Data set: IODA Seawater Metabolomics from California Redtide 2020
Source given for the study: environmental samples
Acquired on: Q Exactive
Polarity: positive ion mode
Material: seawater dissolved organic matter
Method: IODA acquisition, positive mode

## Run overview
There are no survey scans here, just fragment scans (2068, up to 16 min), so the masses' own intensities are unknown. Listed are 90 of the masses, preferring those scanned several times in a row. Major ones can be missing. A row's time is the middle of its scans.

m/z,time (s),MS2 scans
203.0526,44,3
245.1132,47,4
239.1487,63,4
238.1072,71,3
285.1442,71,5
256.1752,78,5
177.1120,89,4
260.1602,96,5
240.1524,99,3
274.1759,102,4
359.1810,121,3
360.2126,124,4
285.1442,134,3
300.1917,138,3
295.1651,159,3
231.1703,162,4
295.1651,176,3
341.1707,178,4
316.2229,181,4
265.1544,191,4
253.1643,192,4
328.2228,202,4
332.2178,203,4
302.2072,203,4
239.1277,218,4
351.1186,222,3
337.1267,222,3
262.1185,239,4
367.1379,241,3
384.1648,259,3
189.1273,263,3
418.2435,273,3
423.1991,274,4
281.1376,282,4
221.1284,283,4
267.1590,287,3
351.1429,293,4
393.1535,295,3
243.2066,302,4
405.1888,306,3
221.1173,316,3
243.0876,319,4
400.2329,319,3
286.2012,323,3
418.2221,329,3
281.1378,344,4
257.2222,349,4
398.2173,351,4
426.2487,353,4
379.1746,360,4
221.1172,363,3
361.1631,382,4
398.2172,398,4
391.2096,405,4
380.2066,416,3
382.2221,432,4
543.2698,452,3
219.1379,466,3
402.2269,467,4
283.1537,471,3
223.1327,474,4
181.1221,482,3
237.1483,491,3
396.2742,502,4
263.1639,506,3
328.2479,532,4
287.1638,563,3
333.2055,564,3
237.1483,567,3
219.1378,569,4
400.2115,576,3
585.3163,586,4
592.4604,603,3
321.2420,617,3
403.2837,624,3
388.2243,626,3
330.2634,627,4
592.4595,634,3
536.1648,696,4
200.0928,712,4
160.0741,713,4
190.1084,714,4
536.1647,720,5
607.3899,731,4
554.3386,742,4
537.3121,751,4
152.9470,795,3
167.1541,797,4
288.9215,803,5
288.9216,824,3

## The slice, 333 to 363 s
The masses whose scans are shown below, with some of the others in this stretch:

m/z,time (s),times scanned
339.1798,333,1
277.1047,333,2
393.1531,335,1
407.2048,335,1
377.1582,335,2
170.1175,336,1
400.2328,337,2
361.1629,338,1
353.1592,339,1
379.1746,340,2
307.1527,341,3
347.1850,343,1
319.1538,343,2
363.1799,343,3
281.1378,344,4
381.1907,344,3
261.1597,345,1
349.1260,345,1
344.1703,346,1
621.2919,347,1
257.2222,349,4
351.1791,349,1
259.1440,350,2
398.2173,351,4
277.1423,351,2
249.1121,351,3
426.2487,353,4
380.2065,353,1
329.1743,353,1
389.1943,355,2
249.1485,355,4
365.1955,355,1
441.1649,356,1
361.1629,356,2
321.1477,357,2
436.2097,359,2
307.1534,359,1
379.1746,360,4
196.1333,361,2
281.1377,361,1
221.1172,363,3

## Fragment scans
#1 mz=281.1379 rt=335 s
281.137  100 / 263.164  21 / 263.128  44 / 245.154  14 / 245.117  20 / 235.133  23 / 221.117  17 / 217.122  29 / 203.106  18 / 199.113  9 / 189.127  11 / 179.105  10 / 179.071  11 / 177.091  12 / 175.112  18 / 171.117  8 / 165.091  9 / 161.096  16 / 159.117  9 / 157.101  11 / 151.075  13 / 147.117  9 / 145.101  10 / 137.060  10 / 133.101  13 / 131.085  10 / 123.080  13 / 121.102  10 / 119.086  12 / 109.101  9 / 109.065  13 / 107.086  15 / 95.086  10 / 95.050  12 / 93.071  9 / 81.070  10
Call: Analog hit: artemisinin | CC1CCC2C(C)C(=O)OC3OC4(C)CCC1C32OO4 | [M+H-H2O]+ | delta +15.9949 | +O. Ion formula C15H21O5+. The formula is firmer than the structure.
Fragment ions: 81.070 C6H9+ | 93.071 C7H9+ | 95.050 C6H7O+ | 95.086 C7H11+ | 107.086 C8H11+ | 109.065 C7H9O+ | 119.086 C9H11+ | 123.080 C8H11O+ | 137.060 C8H9O2+ | 151.075 C9H11O2+ | 159.117 C12H15+ | 161.096 C11H13O+ | 165.091 C10H13O2+ | 175.112 C12H15O+ | 177.091 C11H13O2+ | 189.127 C13H17O+ | 203.106 C13H15O2+ | 217.122 C14H17O2+ | 235.133 C14H19O3+ | 245.117 C15H17O3+ | 263.128 C15H19O4+ | 281.137 C15H21O5+ (precursor)

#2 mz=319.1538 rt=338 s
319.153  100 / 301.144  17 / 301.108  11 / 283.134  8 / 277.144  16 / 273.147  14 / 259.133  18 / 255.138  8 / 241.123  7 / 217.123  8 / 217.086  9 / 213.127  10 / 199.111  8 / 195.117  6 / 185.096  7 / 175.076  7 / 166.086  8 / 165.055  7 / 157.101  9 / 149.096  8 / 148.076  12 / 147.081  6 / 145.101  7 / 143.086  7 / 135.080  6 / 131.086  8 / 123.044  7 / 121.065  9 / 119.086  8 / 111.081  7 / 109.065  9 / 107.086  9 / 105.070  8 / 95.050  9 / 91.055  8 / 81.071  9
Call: The ion is C18H23O5+.
Fragment ions: 81.071 C6H9+ | 91.055 C7H7+ | 95.050 C6H7O+ | 105.070 C8H9+ | 107.086 C8H11+ | 109.065 C7H9O+ | 111.081 C7H11O+ | 119.086 C9H11+ | 121.065 C8H9O+ | 123.044 C7H7O2+ | 143.086 C11H11+ | 147.081 C10H11O+ | 149.096 C10H13O+ | 157.101 C12H13+ | 165.055 C9H9O3+ | 175.076 C11H11O2+ | 185.096 C13H13O+ | 195.117 C15H15+ | 199.111 C14H15O+ | 213.127 C15H17O+ | 217.086 C13H13O3+ | 217.123 C14H17O2+ | 241.123 C16H17O2+ | 255.138 C17H19O2+ | 259.133 C16H19O3+ | 277.144 C16H21O4+ | 283.134 C18H19O3+ | 301.144 C18H21O4+ | 319.153 C18H23O5+ (precursor)

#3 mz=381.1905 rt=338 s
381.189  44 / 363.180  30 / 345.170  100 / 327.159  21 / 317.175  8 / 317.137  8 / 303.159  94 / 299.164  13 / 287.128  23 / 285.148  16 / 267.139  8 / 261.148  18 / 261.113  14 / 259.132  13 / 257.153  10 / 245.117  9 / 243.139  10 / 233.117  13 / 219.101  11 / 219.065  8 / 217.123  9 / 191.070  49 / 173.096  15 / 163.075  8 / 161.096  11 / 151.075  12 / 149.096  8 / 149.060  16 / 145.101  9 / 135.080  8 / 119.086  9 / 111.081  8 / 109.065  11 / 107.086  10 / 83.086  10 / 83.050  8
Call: Ion C20H29O7+, likely [M+H]+ of C20H28O7; structure open.
Fragment ions: 83.050 C5H7O+ | 83.086 C6H11+ | 107.086 C8H11+ | 109.065 C7H9O+ | 111.081 C7H11O+ | 119.086 C9H11+ | 149.060 C9H9O2+ | 149.096 C10H13O+ | 151.075 C9H11O2+ | 161.096 C11H13O+ | 163.075 C10H11O2+ | 173.096 C12H13O+ | 191.070 C11H11O3+ | 217.123 C14H17O2+ | 219.065 C12H11O4+ | 219.101 C13H15O3+ | 243.139 C16H19O2+ | 245.117 C15H17O3+ | 257.153 C17H21O2+ | 259.132 C16H19O3+ | 261.113 C15H17O4+ | 261.148 C16H21O3+ | 267.139 C18H19O2+ | 285.148 C18H21O3+ | 287.128 C17H19O4+ | 299.164 C19H23O3+ | 303.159 C18H23O4+ | 317.175 C19H25O4+ | 327.159 C20H23O4+ | 345.170 C20H25O5+ | 363.180 C20H27O6+ | 381.189 C20H29O7+ (precursor)

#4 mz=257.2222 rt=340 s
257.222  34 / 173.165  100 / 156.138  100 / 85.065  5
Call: Ion C14H29N2O2+, likely [M+H]+ of C14H28N2O2; structure open.
Fragment ions: 85.065 C5H9O+ | 156.138 C9H18NO+ | 173.165 C9H21N2O+ | 257.222 C14H29N2O2+ (precursor)
Possible structures for C14H28N2O2 [M+H]+ (probability): 3-methyl-N-[4-(3-methylbutanoylamino)butyl]butanamide, CC(C)CC(=O)NCCCCNC(=O)CC(C)C: 0.10 | other: 0.90

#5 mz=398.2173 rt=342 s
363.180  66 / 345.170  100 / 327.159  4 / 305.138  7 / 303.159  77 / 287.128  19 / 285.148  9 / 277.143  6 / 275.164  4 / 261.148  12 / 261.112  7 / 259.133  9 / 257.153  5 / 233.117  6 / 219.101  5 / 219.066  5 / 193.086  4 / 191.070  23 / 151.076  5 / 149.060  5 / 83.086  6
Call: Ion C20H32NO7+, likely [M+NH4]+ of C20H28O7; structure open.
Fragment ions: 83.086 C6H11+ | 149.060 C9H9O2+ | 151.076 C9H11O2+ | 191.070 C11H11O3+ | 193.086 C11H13O3+ | 219.101 C13H15O3+ | 233.117 C14H17O3+ | 257.153 C17H21O2+ | 261.148 C16H21O3+ | 275.164 C17H23O3+ | 277.143 C16H21O4+ | 285.148 C18H21O3+ | 287.128 C17H19O4+ | 303.159 C18H23O4+ | 305.138 C17H21O5+ | 327.159 C20H23O4+ | 345.170 C20H25O5+ | 363.180 C20H27O6+

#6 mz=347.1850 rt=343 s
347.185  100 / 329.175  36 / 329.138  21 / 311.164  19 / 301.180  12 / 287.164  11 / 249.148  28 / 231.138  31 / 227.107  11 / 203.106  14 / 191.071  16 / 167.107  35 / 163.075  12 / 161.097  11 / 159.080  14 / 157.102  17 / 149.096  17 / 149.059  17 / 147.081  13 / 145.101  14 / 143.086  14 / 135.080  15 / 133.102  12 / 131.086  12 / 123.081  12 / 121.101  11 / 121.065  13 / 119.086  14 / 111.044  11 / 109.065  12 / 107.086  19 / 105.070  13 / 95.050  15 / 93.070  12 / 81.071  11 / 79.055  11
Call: The ion is C20H27O5+.
Fragment ions: 79.055 C6H7+ | 81.071 C6H9+ | 93.070 C7H9+ | 95.050 C6H7O+ | 105.070 C8H9+ | 107.086 C8H11+ | 109.065 C7H9O+ | 111.044 C6H7O2+ | 119.086 C9H11+ | 121.065 C8H9O+ | 123.081 C8H11O+ | 143.086 C11H11+ | 147.081 C10H11O+ | 149.059 C9H9O2+ | 149.096 C10H13O+ | 157.102 C12H13+ | 159.080 C11H11O+ | 161.097 C11H13O+ | 163.075 C10H11O2+ | 167.107 C10H15O2+ | 191.071 C11H11O3+ | 203.106 C13H15O2+ | 227.107 C15H15O2+ | 231.138 C15H19O2+ | 249.148 C15H21O3+ | 287.164 C18H23O3+ | 301.180 C19H25O3+ | 311.164 C20H23O3+ | 329.175 C20H25O4+ | 347.185 C20H27O5+ (precursor)

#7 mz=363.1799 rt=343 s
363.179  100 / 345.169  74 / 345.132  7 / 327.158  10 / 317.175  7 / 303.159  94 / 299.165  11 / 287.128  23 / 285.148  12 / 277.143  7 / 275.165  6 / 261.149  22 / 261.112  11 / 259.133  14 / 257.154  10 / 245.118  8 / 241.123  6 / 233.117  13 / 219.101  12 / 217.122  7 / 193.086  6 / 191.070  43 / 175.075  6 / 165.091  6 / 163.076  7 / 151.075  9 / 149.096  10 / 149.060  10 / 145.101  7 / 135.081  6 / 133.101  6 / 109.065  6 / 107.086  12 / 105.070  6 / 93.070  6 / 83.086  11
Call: The ion is C20H27O6+.
Fragment ions: 83.086 C6H11+ | 93.070 C7H9+ | 105.070 C8H9+ | 107.086 C8H11+ | 109.065 C7H9O+ | 149.060 C9H9O2+ | 149.096 C10H13O+ | 151.075 C9H11O2+ | 163.076 C10H11O2+ | 165.091 C10H13O2+ | 175.075 C11H11O2+ | 191.070 C11H11O3+ | 193.086 C11H13O3+ | 217.122 C14H17O2+ | 219.101 C13H15O3+ | 233.117 C14H17O3+ | 241.123 C16H17O2+ | 245.118 C15H17O3+ | 257.154 C17H21O2+ | 259.133 C16H19O3+ | 261.112 C15H17O4+ | 261.149 C16H21O3+ | 275.165 C17H23O3+ | 277.143 C16H21O4+ | 285.148 C18H21O3+ | 287.128 C17H19O4+ | 299.165 C19H23O3+ | 303.159 C18H23O4+ | 317.175 C19H25O4+ | 345.169 C20H25O5+ | 363.179 C20H27O6+ (precursor)

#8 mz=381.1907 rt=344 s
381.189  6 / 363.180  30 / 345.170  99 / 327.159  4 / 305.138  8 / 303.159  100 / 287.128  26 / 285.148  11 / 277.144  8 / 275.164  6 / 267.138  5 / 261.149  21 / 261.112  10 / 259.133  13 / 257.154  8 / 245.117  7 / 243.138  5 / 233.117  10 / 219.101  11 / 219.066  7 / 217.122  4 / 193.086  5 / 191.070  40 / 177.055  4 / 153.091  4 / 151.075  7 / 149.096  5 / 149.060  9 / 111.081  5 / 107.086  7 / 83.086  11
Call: Ion C20H29O7+, likely [M+H]+ of C20H28O7; structure open.
Fragment ions: 83.086 C6H11+ | 107.086 C8H11+ | 111.081 C7H11O+ | 149.060 C9H9O2+ | 149.096 C10H13O+ | 151.075 C9H11O2+ | 153.091 C9H13O2+ | 177.055 C10H9O3+ | 191.070 C11H11O3+ | 193.086 C11H13O3+ | 217.122 C14H17O2+ | 219.066 C12H11O4+ | 219.101 C13H15O3+ | 233.117 C14H17O3+ | 243.138 C16H19O2+ | 245.117 C15H17O3+ | 257.154 C17H21O2+ | 259.133 C16H19O3+ | 261.112 C15H17O4+ | 261.149 C16H21O3+ | 267.138 C18H19O2+ | 275.164 C17H23O3+ | 277.144 C16H21O4+ | 285.148 C18H21O3+ | 287.128 C17H19O4+ | 303.159 C18H23O4+ | 305.138 C17H21O5+ | 327.159 C20H23O4+ | 345.170 C20H25O5+ | 363.180 C20H27O6+ | 381.189 C20H29O7+ (precursor)

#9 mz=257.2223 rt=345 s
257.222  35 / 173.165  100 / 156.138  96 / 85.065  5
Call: Ion C14H29N2O2+, likely [M+H]+ of C14H28N2O2; structure open.
Fragment ions: 85.065 C5H9O+ | 156.138 C9H18NO+ | 173.165 C9H21N2O+ | 257.222 C14H29N2O2+ (precursor)
Possible structures for C14H28N2O2 [M+H]+ (probability): 3-methyl-N-[4-(3-methylbutanoylamino)butyl]butanamide, CC(C)CC(=O)NCCCCNC(=O)CC(C)C: 0.10 | other: 0.90

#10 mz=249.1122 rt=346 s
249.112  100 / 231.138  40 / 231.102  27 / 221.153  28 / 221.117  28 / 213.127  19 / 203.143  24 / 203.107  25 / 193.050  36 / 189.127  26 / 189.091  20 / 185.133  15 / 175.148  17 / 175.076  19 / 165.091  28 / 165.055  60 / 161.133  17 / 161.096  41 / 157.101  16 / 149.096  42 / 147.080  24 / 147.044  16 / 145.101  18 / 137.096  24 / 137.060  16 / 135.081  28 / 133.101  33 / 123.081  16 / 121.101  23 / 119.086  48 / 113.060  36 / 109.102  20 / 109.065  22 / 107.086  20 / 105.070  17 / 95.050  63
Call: The ion is C14H17O4+.
Fragment ions: 95.050 C6H7O+ | 105.070 C8H9+ | 107.086 C8H11+ | 109.065 C7H9O+ | 109.102 C8H13+ | 113.060 C6H9O2+ | 119.086 C9H11+ | 123.081 C8H11O+ | 137.060 C8H9O2+ | 137.096 C9H13O+ | 147.044 C9H7O2+ | 147.080 C10H11O+ | 149.096 C10H13O+ | 157.101 C12H13+ | 161.096 C11H13O+ | 161.133 C12H17+ | 165.055 C9H9O3+ | 165.091 C10H13O2+ | 175.076 C11H11O2+ | 189.091 C12H13O2+ | 193.050 C10H9O4+ | 203.107 C13H15O2+ | 221.117 C13H17O3+ | 231.102 C14H15O3+ | 249.112 C14H17O4+ (precursor)

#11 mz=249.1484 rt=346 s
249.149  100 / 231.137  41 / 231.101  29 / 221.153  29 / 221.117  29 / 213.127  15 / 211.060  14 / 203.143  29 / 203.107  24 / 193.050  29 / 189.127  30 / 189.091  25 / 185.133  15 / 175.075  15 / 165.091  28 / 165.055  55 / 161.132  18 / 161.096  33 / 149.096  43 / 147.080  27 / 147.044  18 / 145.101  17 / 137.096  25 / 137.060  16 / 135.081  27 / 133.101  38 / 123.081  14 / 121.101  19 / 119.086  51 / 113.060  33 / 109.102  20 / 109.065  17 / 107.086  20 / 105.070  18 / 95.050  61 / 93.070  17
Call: The ion is C15H21O3+.
Fragment ions: 93.070 C7H9+ | 95.050 C6H7O+ | 105.070 C8H9+ | 107.086 C8H11+ | 109.065 C7H9O+ | 109.102 C8H13+ | 113.060 C6H9O2+ | 119.086 C9H11+ | 123.081 C8H11O+ | 137.060 C8H9O2+ | 137.096 C9H13O+ | 147.044 C9H7O2+ | 147.080 C10H11O+ | 149.096 C10H13O+ | 161.096 C11H13O+ | 161.132 C12H17+ | 165.055 C9H9O3+ | 165.091 C10H13O2+ | 175.075 C11H11O2+ | 185.133 C14H17+ | 189.091 C12H13O2+ | 189.127 C13H17O+ | 203.107 C13H15O2+ | 203.143 C14H19O+ | 213.127 C15H17O+ | 221.117 C13H17O3+ | 221.153 C14H21O2+ | 249.149 C15H21O3+ (precursor)

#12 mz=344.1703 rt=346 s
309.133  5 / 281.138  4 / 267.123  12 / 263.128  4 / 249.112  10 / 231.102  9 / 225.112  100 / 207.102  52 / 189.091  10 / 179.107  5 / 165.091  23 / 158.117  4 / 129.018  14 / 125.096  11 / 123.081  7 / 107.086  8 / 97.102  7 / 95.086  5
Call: Ion C16H26NO7+, likely [M+NH4]+ of C16H22O7; structure open.
Fragment ions: 95.086 C7H11+ | 97.102 C7H13+ | 107.086 C8H11+ | 123.081 C8H11O+ | 125.096 C8H13O+ | 129.018 C5H5O4+ | 158.117 C8H16NO2+ | 165.091 C10H13O2+ | 179.107 C11H15O2+ | 189.091 C12H13O2+ | 207.102 C12H15O3+ | 225.112 C12H17O4+ | 231.102 C14H15O3+ | 249.112 C14H17O4+ | 263.128 C15H19O4+ | 267.123 C14H19O5+ | 281.138 C15H21O5+ | 309.133 C16H21O6+

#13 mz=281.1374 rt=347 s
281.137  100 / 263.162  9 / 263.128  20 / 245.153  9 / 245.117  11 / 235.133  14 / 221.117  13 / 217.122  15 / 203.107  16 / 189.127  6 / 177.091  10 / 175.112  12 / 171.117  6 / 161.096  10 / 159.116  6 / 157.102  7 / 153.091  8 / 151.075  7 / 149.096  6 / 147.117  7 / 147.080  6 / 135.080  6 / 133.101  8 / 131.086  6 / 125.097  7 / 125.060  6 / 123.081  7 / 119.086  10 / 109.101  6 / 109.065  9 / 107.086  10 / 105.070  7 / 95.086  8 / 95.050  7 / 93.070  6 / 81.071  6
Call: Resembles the [M+H-2H2O]+ spectrum of Dihydroartemisinin (CC1CCC2C(C)C(O)OC3OC4(C)CCC1C32OO4, m/z 249.1485); the precursor differs by +O2. Ion formula C15H21O5+. The formula is firmer than the structure.
Fragment ions: 81.071 C6H9+ | 93.070 C7H9+ | 95.050 C6H7O+ | 95.086 C7H11+ | 105.070 C8H9+ | 107.086 C8H11+ | 109.065 C7H9O+ | 119.086 C9H11+ | 123.081 C8H11O+ | 125.060 C7H9O2+ | 147.080 C10H11O+ | 147.117 C11H15+ | 149.096 C10H13O+ | 151.075 C9H11O2+ | 153.091 C9H13O2+ | 157.102 C12H13+ | 161.096 C11H13O+ | 171.117 C13H15+ | 175.112 C12H15O+ | 177.091 C11H13O2+ | 189.127 C13H17O+ | 203.107 C13H15O2+ | 217.122 C14H17O2+ | 221.117 C13H17O3+ | 235.133 C14H19O3+ | 245.117 C15H17O3+ | 263.128 C15H19O4+ | 281.137 C15H21O5+ (precursor)

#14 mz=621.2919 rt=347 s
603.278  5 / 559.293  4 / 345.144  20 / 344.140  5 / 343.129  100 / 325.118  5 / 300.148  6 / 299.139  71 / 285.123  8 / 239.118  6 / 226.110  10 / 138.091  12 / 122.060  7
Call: Ion C33H41N4O8+, likely [M+H]+ of C33H40N4O8; structure open. Likely class: Tetrapyrroles and derivatives.
Fragment ions: 122.060 C7H8NO+ | 138.091 C8H12NO+ | 226.110 C14H14N2O+• | 239.118 C15H15N2O+ | 285.123 C16H17N2O3+ | 299.139 C17H19N2O3+ | 325.118 C18H17N2O4+ | 343.129 C18H19N2O5+ | 344.140 C21H18N3O2+ | 345.144 C18H21N2O5+ | 559.293 C32H39N4O5+
Possible structures for C33H40N4O8 [M+H]+ (probability): C=CC1=C(C)C(=O)NC1(O)Cc1[nH]c(Cc2[nH]c3c(c2C)C(=O)CC3=C2NC(C(=O)O)C(C)C2CCC(=O)O)c(CC)c1CO: 0.16 | C=CC1=C(C)C(=O)NC1(O)Cc1[nH]c(Cc2[nH]c3c(c2C)C(=O)CC3=C2NC(CC(=O)O)C(C)C2CC(=O)O)c(CC)c1CO: 0.04 | other: 0.80

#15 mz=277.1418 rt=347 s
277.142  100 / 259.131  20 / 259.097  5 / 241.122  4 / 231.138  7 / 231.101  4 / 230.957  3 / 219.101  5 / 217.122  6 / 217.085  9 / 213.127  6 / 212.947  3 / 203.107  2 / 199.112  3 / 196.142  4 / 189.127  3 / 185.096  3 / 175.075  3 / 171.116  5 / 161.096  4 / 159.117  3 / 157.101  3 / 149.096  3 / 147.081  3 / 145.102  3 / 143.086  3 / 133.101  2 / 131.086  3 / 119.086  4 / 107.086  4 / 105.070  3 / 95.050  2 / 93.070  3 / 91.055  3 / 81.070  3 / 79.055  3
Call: Neutral losses: H2O to 259.131, CH2O2 to 231.138, C2H4O2 to 217.122, CH2O2 + H2O to 213.127. Fragments with one fitting formula: 159.117 C12H15+, 157.101 C12H13+, 149.096 C10H13O+, 143.086 C11H11+, 119.086 C9H11+, 107.086 C8H11+, 105.070 C8H9+, 95.050 C6H7O+, 93.070 C7H9+, 91.055 C7H7+, 81.070 C6H9+, 79.055 C6H7+. Formula: undetermined. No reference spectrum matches.

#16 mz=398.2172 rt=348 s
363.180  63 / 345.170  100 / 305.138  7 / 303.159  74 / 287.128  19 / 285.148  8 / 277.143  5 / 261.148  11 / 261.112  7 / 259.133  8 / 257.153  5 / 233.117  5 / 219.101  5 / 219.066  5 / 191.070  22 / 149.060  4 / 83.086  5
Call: Ion C20H32NO7+, likely [M+NH4]+ of C20H28O7; structure open.
Fragment ions: 83.086 C6H11+ | 149.060 C9H9O2+ | 191.070 C11H11O3+ | 233.117 C14H17O3+ | 257.153 C17H21O2+ | 261.148 C16H21O3+ | 277.143 C16H21O4+ | 285.148 C18H21O3+ | 287.128 C17H19O4+ | 303.159 C18H23O4+ | 305.138 C17H21O5+ | 345.170 C20H25O5+ | 363.180 C20H27O6+

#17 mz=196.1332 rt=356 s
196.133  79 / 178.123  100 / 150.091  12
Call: The ion is C11H18NO2+.
Fragment ions: 150.091 C9H12NO+ | 178.123 C11H16NO+ | 196.133 C11H18NO2+ (precursor)

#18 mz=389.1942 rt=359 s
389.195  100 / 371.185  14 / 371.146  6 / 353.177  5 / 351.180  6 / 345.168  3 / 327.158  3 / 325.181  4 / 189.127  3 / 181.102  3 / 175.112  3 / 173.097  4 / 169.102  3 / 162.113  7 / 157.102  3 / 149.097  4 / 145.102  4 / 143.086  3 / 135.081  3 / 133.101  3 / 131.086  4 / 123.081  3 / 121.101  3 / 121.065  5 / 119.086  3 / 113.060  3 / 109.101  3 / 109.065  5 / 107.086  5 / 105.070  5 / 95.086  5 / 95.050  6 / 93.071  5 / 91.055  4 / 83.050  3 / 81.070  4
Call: Neutral losses: H2O to 371.185. Fragments with one fitting formula: 169.102 C13H13+, 162.113 C7H16NO3+, 157.102 C12H13+, 149.097 C10H13O+, 143.086 C11H11+, 123.081 C8H11O+, 121.065 C8H9O+, 119.086 C9H11+, 113.060 C6H9O2+, 109.101 C8H13+, 109.065 C7H9O+, 107.086 C8H11+, 105.070 C8H9+, 95.086 C7H11+, 95.050 C6H7O+, 93.071 C7H9+, 91.055 C7H7+, 81.070 C6H9+. Formula: undetermined. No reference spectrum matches.

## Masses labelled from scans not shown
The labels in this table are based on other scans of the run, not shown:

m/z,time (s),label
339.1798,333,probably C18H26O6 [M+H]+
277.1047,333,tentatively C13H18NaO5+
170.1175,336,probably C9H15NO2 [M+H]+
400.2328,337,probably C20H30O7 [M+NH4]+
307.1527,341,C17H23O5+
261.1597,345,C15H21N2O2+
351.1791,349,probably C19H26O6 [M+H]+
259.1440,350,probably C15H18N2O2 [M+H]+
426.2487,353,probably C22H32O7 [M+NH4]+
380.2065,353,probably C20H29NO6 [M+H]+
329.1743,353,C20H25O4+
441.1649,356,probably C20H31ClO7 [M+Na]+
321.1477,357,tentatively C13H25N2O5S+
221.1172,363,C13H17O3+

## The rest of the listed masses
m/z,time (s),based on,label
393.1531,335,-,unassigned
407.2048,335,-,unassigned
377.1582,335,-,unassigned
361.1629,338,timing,probably [M+Na]+ of the molecule that gives 339.1798 (C18H26O6)
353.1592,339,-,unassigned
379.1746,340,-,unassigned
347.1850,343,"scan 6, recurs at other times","C20H27O5+ (perhaps background, or a peak's tail)"
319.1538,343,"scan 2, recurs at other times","C18H23O5+ (perhaps background, or a peak's tail)"
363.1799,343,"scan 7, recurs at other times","C20H27O6+ (perhaps background, or a peak's tail)"
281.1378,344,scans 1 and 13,C15H21O5+
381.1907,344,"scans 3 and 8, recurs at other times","probably C20H28O7 [M+H]+ (perhaps background, or a peak's tail)"
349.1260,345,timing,probably [M+Na]+ of the molecule that gives 344.1703 (C16H22O7)
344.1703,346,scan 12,probably C16H22O7 [M+NH4]+
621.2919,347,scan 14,probably C33H40N4O8 [M+H]+
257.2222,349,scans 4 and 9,probably C14H28N2O2 [M+H]+
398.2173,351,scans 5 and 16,probably C20H28O7 [M+NH4]+
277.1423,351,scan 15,unassigned
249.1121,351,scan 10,C14H17O4+
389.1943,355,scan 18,unassigned
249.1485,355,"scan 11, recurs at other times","C15H21O3+ (perhaps background, or a peak's tail)"
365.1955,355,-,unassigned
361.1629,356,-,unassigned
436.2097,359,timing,probably [M+NH4]+ of the molecule that gives 441.1649 (C20H31ClO7)
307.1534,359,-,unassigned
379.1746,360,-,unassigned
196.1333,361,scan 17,C11H18NO2+
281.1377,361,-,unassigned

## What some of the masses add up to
- At 333 s, 2 masses probably come from one molecule, C18H26O6: 339.1798 [M+H]+ and 361.1629 [M+Na]+.
- At 346 s, 2 masses probably come from one molecule, C16H22O7: 344.1703 [M+NH4]+ and 349.1260 [M+Na]+.
- At 356 s, 2 masses probably come from one molecule, C20H31ClO7: 441.1649 [M+Na]+ and 436.2097 [M+NH4]+.